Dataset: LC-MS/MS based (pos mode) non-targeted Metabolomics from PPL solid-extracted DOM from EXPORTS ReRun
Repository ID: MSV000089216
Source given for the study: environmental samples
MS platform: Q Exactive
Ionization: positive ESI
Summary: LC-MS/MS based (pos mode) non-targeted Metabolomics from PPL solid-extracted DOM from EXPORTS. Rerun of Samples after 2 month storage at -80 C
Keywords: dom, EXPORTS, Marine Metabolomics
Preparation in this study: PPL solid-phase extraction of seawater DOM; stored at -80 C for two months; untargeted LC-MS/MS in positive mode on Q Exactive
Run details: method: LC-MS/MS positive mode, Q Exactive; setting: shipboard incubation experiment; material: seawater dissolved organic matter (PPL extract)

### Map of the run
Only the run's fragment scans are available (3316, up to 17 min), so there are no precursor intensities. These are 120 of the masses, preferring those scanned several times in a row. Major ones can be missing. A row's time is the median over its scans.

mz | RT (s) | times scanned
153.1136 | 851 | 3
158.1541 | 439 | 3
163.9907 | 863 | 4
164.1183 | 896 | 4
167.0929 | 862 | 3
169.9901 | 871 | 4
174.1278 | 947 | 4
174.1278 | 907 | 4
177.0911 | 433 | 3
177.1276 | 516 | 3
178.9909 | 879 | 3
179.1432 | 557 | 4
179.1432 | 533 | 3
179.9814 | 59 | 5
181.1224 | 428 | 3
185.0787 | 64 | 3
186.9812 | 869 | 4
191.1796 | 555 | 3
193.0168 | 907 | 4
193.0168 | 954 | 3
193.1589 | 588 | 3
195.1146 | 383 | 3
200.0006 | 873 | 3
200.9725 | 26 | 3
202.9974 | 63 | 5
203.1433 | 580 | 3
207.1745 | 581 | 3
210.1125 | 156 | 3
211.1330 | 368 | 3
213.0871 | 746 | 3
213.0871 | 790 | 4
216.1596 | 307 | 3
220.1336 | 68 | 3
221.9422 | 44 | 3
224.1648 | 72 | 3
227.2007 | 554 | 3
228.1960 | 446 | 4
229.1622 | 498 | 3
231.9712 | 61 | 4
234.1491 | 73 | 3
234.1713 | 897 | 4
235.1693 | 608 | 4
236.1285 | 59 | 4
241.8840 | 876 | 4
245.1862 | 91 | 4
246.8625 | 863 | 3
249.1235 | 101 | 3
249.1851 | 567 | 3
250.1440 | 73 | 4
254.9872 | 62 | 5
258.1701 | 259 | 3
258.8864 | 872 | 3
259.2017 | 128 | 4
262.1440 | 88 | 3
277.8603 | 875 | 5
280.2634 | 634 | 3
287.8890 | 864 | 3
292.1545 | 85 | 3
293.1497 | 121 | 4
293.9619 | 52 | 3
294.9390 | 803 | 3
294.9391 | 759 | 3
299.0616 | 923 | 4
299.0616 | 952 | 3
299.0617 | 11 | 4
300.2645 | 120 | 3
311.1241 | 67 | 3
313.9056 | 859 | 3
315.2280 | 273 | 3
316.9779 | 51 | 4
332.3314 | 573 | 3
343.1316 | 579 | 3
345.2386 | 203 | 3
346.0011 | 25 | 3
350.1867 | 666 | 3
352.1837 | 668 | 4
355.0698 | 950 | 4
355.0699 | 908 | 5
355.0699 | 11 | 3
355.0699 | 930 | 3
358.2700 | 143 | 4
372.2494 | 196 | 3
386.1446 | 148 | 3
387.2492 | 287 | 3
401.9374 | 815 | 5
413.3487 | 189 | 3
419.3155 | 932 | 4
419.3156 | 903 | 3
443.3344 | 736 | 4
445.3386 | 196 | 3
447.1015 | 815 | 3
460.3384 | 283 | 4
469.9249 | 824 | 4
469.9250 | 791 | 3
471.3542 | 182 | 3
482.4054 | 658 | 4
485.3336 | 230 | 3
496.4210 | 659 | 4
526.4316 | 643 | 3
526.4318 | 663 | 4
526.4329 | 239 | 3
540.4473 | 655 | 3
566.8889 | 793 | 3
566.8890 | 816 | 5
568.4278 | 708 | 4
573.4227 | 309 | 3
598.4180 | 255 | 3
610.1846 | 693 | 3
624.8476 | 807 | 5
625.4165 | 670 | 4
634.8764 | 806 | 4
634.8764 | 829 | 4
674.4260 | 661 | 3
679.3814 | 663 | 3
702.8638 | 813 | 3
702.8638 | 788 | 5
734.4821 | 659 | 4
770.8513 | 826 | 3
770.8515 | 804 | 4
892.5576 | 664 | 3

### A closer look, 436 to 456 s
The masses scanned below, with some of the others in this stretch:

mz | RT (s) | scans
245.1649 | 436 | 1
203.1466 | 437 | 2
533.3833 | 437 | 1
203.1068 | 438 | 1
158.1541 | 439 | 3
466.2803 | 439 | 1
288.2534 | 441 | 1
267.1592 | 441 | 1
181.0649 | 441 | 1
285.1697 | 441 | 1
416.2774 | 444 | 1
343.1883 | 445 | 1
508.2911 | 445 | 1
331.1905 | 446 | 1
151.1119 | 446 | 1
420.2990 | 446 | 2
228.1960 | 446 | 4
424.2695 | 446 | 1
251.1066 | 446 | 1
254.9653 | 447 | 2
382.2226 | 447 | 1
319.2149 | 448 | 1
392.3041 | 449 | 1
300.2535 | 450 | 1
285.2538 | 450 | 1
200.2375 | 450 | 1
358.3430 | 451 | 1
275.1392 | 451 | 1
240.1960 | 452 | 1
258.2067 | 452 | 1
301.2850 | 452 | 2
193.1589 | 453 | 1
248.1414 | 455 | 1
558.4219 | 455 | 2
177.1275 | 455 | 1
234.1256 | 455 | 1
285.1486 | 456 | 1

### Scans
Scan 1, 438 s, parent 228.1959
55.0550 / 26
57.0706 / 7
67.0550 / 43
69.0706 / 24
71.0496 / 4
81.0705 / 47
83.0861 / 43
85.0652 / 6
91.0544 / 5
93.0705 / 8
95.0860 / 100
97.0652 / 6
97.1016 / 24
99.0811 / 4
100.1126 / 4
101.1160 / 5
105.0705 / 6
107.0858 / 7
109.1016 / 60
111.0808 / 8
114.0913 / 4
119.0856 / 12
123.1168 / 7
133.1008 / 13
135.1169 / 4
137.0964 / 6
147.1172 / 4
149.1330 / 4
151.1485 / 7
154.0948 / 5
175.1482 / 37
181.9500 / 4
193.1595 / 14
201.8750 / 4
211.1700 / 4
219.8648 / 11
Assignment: The ion is C13H26NO2+.
Peak formulas, by exact mass:
211.1700 C13H23O2+ loss of NH3
193.1595 C13H21O+ loss of H2O + NH3
175.1482 C13H19+ loss of 2 H2O + NH3
151.1485 C11H19+ loss of C2H7NO2
135.1169 C10H15+
133.1008 C10H13+
123.1168 C9H15+
119.0856 C9H11+
111.0808 C7H11O+
109.1016 C8H13+
107.0858 C8H11+
105.0705 C8H9+
99.0811 C6H11O+
97.1016 C7H13+
97.0652 C6H9O+
95.0860 C7H11+
93.0705 C7H9+
91.0544 C7H7+
85.0652 C5H9O+
83.0861 C6H11+
81.0705 C6H9+
71.0496 C4H7O+
69.0706 C5H9+
67.0550 C5H7+
57.0706 C4H9+
55.0550 C4H7+

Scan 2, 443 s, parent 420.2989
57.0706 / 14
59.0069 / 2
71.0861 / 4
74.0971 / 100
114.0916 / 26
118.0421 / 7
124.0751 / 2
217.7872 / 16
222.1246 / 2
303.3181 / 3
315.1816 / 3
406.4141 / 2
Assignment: By mass alone: 114.0916 C6H12NO+, 74.0971 C4H12N+.

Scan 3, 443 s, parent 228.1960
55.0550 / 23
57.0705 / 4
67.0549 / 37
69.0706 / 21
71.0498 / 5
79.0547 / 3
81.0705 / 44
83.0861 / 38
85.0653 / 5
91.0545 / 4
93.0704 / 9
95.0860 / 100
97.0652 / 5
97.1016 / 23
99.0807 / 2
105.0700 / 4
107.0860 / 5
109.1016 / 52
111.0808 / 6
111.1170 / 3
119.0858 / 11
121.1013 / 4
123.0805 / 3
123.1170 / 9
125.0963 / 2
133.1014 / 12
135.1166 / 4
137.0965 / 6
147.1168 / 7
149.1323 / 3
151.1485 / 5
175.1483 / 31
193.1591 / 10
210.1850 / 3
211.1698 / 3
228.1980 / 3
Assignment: The ion is C13H26NO2+. Likely class: Fatty Acyls.
Peak formulas, by exact mass:
228.1980 C13H26NO2+ precursor
193.1591 C13H21O+ loss of H2O + NH3
175.1483 C13H19+ loss of 2 H2O + NH3
151.1485 C11H19+ loss of C2H7NO2
147.1168 C11H15+
133.1014 C10H13+
123.1170 C9H15+
121.1013 C9H13+
119.0858 C9H11+
111.0808 C7H11O+
109.1016 C8H13+
107.0860 C8H11+
105.0700 C8H9+
97.1016 C7H13+
97.0652 C6H9O+
95.0860 C7H11+
93.0704 C7H9+
91.0545 C7H7+
85.0653 C5H9O+
83.0861 C6H11+
81.0705 C6H9+
71.0498 C4H7O+
69.0706 C5H9+
67.0549 C5H7+
57.0705 C4H9+
55.0550 C4H7+

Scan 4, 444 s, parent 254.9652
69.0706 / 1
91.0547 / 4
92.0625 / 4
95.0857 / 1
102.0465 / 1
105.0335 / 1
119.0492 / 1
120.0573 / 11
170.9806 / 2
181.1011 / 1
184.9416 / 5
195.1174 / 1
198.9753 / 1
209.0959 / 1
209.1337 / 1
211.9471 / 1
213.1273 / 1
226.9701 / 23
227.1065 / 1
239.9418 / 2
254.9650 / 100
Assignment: The ion is C10H8BrO3+.
Peak formulas, by exact mass:
254.9650 C10H8BrO3+ precursor
226.9701 C9H8BrO2+ loss of CO
198.9753 C8H8BrO+ loss of C2O2
170.9806 C7H8Br+ loss of C3O3
120.0573 C8H8O+•
119.0492 C8H7O+
105.0335 C7H5O+
92.0625 C7H8+•
91.0547 C7H7+

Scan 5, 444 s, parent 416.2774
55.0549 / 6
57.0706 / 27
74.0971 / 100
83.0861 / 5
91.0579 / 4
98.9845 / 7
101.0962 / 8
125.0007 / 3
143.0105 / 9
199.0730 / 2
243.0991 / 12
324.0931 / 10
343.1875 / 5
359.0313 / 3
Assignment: The ion is C18H43NO7P+. Likely class: Organic phosphoric acids and derivatives.
Peak formulas, by exact mass:
243.0991 C8H20O6P+
143.0105 C2H8O5P+
101.0962 C6H13O+
98.9845 H4O4P+
83.0861 C6H11+
57.0706 C4H9+
55.0549 C4H7+

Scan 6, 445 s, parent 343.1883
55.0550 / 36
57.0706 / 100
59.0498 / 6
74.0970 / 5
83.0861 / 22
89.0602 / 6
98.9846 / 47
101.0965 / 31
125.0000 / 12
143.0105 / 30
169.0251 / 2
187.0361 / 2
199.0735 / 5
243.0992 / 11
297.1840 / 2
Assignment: Ion C14H32O7P+, likely [M+H]+ of C14H31O7P; structure open. Likely class: Organic phosphoric acids and derivatives.
Peak formulas, by exact mass:
243.0992 C8H20O6P+
199.0735 C6H16O5P+
143.0105 C2H8O5P+
125.0000 C2H6O4P+
101.0965 C6H13O+
98.9846 H4O4P+
89.0602 C4H9O2+
83.0861 C6H11+
59.0498 C3H7O+
57.0706 C4H9+
55.0550 C4H7+
Structure candidates for C14H31O7P [M+H]+, most likely first:
bis(2-butoxyethyl) 2-hydroxyethyl phosphate, CCCCOCCOP(=O)(OCCO)OCCOCCCC 0.24
CCCCOCCOCCOP(=O)(O)OCCOCCCC (in silico) 0.05
not listed 0.71

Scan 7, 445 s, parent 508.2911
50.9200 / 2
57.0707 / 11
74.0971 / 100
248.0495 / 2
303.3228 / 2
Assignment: Best ion formula, uncertain: C27H42NO8+. This scan alone may not settle the call.
Peak formulas, by exact mass:
74.0971 C4H12N+
57.0707 C4H9+

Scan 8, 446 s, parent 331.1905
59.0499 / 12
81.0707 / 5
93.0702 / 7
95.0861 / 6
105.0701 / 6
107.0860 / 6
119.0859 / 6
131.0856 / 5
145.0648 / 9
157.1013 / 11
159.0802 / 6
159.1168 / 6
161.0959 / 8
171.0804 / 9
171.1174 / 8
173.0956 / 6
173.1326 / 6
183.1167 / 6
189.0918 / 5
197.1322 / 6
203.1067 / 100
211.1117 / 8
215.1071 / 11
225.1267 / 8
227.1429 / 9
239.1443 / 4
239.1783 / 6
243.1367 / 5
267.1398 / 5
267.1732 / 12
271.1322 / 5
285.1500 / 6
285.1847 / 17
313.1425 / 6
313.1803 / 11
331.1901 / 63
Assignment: [M+H]+ of C20H26O4, probably 15-Hydroxy-7-oxodehydroabietic acid, CC(C)(O)c1ccc2c(c1)C(=O)CC1C(C)(C(=O)O)CCCC21C.
Peak formulas, by exact mass:
331.1901 C20H27O4+ precursor
313.1803 C20H25O3+ loss of H2O
285.1500 C18H21O3+ loss of C2H6O
267.1398 C18H19O2+
239.1443 C17H19O+ loss of C3H8O3
227.1429 C16H19O+
215.1071 C14H15O2+
211.1117 C15H15O+
203.1067 C13H15O2+
197.1322 C15H17+
189.0918 C12H13O2+
183.1167 C14H15+
173.1326 C13H17+
171.1174 C13H15+
171.0804 C12H11O+
161.0959 C11H13O+
159.1168 C12H15+
159.0802 C11H11O+
157.1013 C12H13+
145.0648 C10H9O+
131.0856 C10H11+
119.0859 C9H11+
107.0860 C8H11+
105.0701 C8H9+
95.0861 C7H11+
93.0702 C7H9+
81.0707 C6H9+
59.0499 C3H7O+
Structure candidates for C20H26O4 [M+H]+, most likely first:
15-Hydroxy-7-oxodehydroabietic acid, CC(C)(O)c1ccc2c(c1)C(=O)CC1C(C)(C(=O)O)CCCC21C 0.75
not listed 0.25

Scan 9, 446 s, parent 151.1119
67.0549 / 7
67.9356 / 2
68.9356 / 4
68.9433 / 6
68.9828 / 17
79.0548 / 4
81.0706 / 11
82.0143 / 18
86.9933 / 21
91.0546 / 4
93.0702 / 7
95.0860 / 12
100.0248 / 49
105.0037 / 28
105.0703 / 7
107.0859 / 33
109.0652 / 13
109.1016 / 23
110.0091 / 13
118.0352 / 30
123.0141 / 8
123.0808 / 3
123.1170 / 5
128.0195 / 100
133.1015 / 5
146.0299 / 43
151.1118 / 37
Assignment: The ion is C10H15O+. Some main peaks are unassigned, so the spectrum may be mixed.

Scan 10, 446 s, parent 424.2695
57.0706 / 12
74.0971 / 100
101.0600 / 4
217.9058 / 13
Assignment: Best ion formula, uncertain: C23H38NO6+.
Peak formulas, by exact mass:
74.0971 C4H12N+
57.0706 C4H9+

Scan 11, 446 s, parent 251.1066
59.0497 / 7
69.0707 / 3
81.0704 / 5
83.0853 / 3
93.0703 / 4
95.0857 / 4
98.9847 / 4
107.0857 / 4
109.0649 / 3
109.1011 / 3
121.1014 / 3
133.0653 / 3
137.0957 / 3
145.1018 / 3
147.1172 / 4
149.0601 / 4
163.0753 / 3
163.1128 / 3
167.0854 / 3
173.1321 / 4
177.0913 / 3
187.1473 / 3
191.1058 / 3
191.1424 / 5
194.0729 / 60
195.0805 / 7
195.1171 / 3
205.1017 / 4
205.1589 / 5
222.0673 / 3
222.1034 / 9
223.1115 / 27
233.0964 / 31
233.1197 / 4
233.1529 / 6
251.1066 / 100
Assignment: The ion is C17H15O2+.
Peak formulas, by exact mass:
251.1066 C17H15O2+ precursor
233.0964 C17H13O+ loss of H2O
223.1115 C16H15O+ loss of CO
205.1017 C16H13+ loss of CH2O2
195.1171 C15H15+ loss of C2O2
195.0805 C14H11O+ loss of C3H4O
194.0729 C14H10O+•
167.0854 C13H11+ loss of C4H4O2
163.0753 C10H11O2+ loss of C7H4
149.0601 C9H9O2+
133.0653 C9H9O+
109.0649 C7H9O+
93.0703 C7H9+
81.0704 C6H9+
69.0707 C5H9+
59.0497 C3H7O+

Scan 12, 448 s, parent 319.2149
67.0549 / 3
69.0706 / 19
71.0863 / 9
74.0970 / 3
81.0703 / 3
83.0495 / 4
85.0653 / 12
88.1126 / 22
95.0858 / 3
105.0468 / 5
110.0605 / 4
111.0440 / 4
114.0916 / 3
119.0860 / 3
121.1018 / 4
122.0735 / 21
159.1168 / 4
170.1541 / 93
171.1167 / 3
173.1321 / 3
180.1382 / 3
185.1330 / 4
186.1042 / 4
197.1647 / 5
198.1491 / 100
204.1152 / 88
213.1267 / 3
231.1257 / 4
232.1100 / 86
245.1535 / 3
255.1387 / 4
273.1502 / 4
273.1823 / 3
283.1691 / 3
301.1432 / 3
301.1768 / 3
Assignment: By mass alone: 170.1541 C10H20NO+, 88.1126 C5H14N+, 85.0653 C5H9O+, 71.0863 C5H11+, 69.0706 C5H9+.

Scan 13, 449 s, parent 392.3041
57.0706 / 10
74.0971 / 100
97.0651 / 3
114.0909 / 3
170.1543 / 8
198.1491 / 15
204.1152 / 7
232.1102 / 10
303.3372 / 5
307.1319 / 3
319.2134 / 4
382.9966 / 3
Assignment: By mass alone: 170.1543 C10H20NO+, 74.0971 C4H12N+, 57.0706 C4H9+.

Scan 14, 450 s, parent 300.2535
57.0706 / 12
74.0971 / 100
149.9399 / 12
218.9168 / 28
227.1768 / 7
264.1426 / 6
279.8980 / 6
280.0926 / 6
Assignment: The ion is C17H34NO3+. This scan alone may not settle the call.
Peak formulas, by exact mass:
74.0971 C4H12N+
57.0706 C4H9+

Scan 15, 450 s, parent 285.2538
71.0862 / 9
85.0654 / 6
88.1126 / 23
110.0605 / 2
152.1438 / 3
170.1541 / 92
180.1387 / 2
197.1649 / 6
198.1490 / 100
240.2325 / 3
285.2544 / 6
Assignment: The ion is C16H33N2O2+. Likely class: Fatty Acyls.
Peak formulas, by exact mass:
285.2544 C16H33N2O2+ precursor
198.1490 C11H20NO2+ loss of C5H13N
197.1649 C11H21N2O+ loss of C5H12O
170.1541 C10H20NO+
88.1126 C5H14N+
85.0654 C5H9O+
71.0862 C5H11+

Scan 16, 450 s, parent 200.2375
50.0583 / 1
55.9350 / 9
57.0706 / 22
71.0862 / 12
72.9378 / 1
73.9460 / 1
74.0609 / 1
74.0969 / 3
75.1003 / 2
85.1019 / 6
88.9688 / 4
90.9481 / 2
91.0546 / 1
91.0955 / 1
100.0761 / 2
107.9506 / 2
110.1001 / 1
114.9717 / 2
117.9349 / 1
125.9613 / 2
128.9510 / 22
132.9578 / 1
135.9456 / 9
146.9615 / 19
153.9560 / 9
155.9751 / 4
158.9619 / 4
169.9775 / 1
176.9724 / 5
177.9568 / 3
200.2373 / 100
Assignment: The ion is C13H30N+.

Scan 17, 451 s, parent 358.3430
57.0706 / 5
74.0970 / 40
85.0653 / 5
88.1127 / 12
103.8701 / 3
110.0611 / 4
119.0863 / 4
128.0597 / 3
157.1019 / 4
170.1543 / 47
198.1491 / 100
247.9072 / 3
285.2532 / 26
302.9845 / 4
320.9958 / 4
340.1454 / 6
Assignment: By mass alone: 170.1543 C10H20NO+, 88.1127 C5H14N+, 85.0653 C5H9O+, 74.0970 C4H12N+. Tentative formulas, best first: C20H44N3O2+, score 0.36.

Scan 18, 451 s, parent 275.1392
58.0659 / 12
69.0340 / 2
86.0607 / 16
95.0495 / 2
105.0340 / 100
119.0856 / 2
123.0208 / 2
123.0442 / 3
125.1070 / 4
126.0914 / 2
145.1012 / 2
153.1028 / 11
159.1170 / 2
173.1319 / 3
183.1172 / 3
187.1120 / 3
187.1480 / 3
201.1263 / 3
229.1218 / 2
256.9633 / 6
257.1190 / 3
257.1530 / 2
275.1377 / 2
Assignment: Best ion formula, uncertain: C15H19N2O3+. Another ion of the same compound would help confirm this.
Peak formulas, by exact mass:
275.1377 C15H19N2O3+ precursor
153.1028 C8H13N2O+
125.1070 C7H13N2+
105.0340 C7H5O+
86.0607 C4H8NO+
58.0659 C3H8N+

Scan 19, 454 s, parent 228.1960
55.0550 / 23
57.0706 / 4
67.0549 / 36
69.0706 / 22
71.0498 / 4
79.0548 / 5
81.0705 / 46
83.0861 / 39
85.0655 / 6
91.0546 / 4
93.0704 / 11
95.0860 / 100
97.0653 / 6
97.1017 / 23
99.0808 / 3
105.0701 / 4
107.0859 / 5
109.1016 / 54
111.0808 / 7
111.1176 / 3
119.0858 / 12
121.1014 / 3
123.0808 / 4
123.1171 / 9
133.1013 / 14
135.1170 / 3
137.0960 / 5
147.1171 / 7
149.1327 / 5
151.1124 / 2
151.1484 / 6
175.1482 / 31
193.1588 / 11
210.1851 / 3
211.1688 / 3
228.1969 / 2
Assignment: The ion is C13H26NO2+. Likely class: Fatty Acyls.
Peak formulas, by exact mass:
228.1969 C13H26NO2+ precursor
193.1588 C13H21O+ loss of H2O + NH3
175.1482 C13H19+ loss of 2 H2O + NH3
151.1484 C11H19+ loss of C2H7NO2
149.1327 C11H17+
147.1171 C11H15+
133.1013 C10H13+
123.1171 C9H15+
123.0808 C8H11O+
119.0858 C9H11+
111.0808 C7H11O+
109.1016 C8H13+
107.0859 C8H11+
105.0701 C8H9+
97.1017 C7H13+
97.0653 C6H9O+
95.0860 C7H11+
93.0704 C7H9+
85.0655 C5H9O+
83.0861 C6H11+
81.0705 C6H9+
79.0548 C6H7+
71.0498 C4H7O+
69.0706 C5H9+
67.0549 C5H7+
55.0550 C4H7+

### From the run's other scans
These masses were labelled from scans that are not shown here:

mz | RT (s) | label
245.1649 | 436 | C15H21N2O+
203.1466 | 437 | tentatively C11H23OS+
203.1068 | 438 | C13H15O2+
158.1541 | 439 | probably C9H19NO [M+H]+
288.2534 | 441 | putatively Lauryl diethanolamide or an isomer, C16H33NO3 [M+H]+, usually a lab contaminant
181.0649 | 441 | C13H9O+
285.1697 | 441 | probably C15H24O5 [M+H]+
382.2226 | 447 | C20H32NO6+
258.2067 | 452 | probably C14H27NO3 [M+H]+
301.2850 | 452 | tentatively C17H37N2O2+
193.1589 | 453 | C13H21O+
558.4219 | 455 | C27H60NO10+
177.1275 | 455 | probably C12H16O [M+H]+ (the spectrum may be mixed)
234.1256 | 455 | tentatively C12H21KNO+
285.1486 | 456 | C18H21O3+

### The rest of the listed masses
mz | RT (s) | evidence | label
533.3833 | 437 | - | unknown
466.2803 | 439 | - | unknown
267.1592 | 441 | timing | probably [M+H-H2O]+ of the molecule that gives 285.1697 (C15H24O5)
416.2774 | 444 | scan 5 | C18H43NO7P+
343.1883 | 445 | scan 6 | probably C14H31O7P [M+H]+
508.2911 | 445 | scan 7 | tentatively C27H42NO8+
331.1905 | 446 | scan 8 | likely 15-Hydroxy-7-oxodehydroabietic acid, C20H26O4 [M+H]+
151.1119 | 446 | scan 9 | probably C10H15O+ (the spectrum may be mixed)
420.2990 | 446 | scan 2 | unknown
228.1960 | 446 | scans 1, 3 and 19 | C13H26NO2+
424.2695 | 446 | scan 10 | tentatively C23H38NO6+
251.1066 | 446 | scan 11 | C17H15O2+
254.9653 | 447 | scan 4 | C10H8BrO3+
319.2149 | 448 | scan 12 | unknown
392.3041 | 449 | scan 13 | unknown
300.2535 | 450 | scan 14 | probably C17H34NO3+
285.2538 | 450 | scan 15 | C16H33N2O2+
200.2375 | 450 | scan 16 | probably C13H30N+
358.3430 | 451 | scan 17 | unknown
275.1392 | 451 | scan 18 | tentatively C15H19N2O3+
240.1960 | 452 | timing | probably [M+H-H2O]+ of the molecule that gives 258.2067 (C14H27NO3)
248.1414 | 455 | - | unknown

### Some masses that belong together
- At 441 s, 2 masses probably come from one molecule, C15H24O5: 285.1697 [M+H]+ and 267.1592 [M+H-H2O]+.
- At 452 s, 2 masses probably come from one molecule, C14H27NO3: 258.2067 [M+H]+ and 240.1960 [M+H-H2O]+.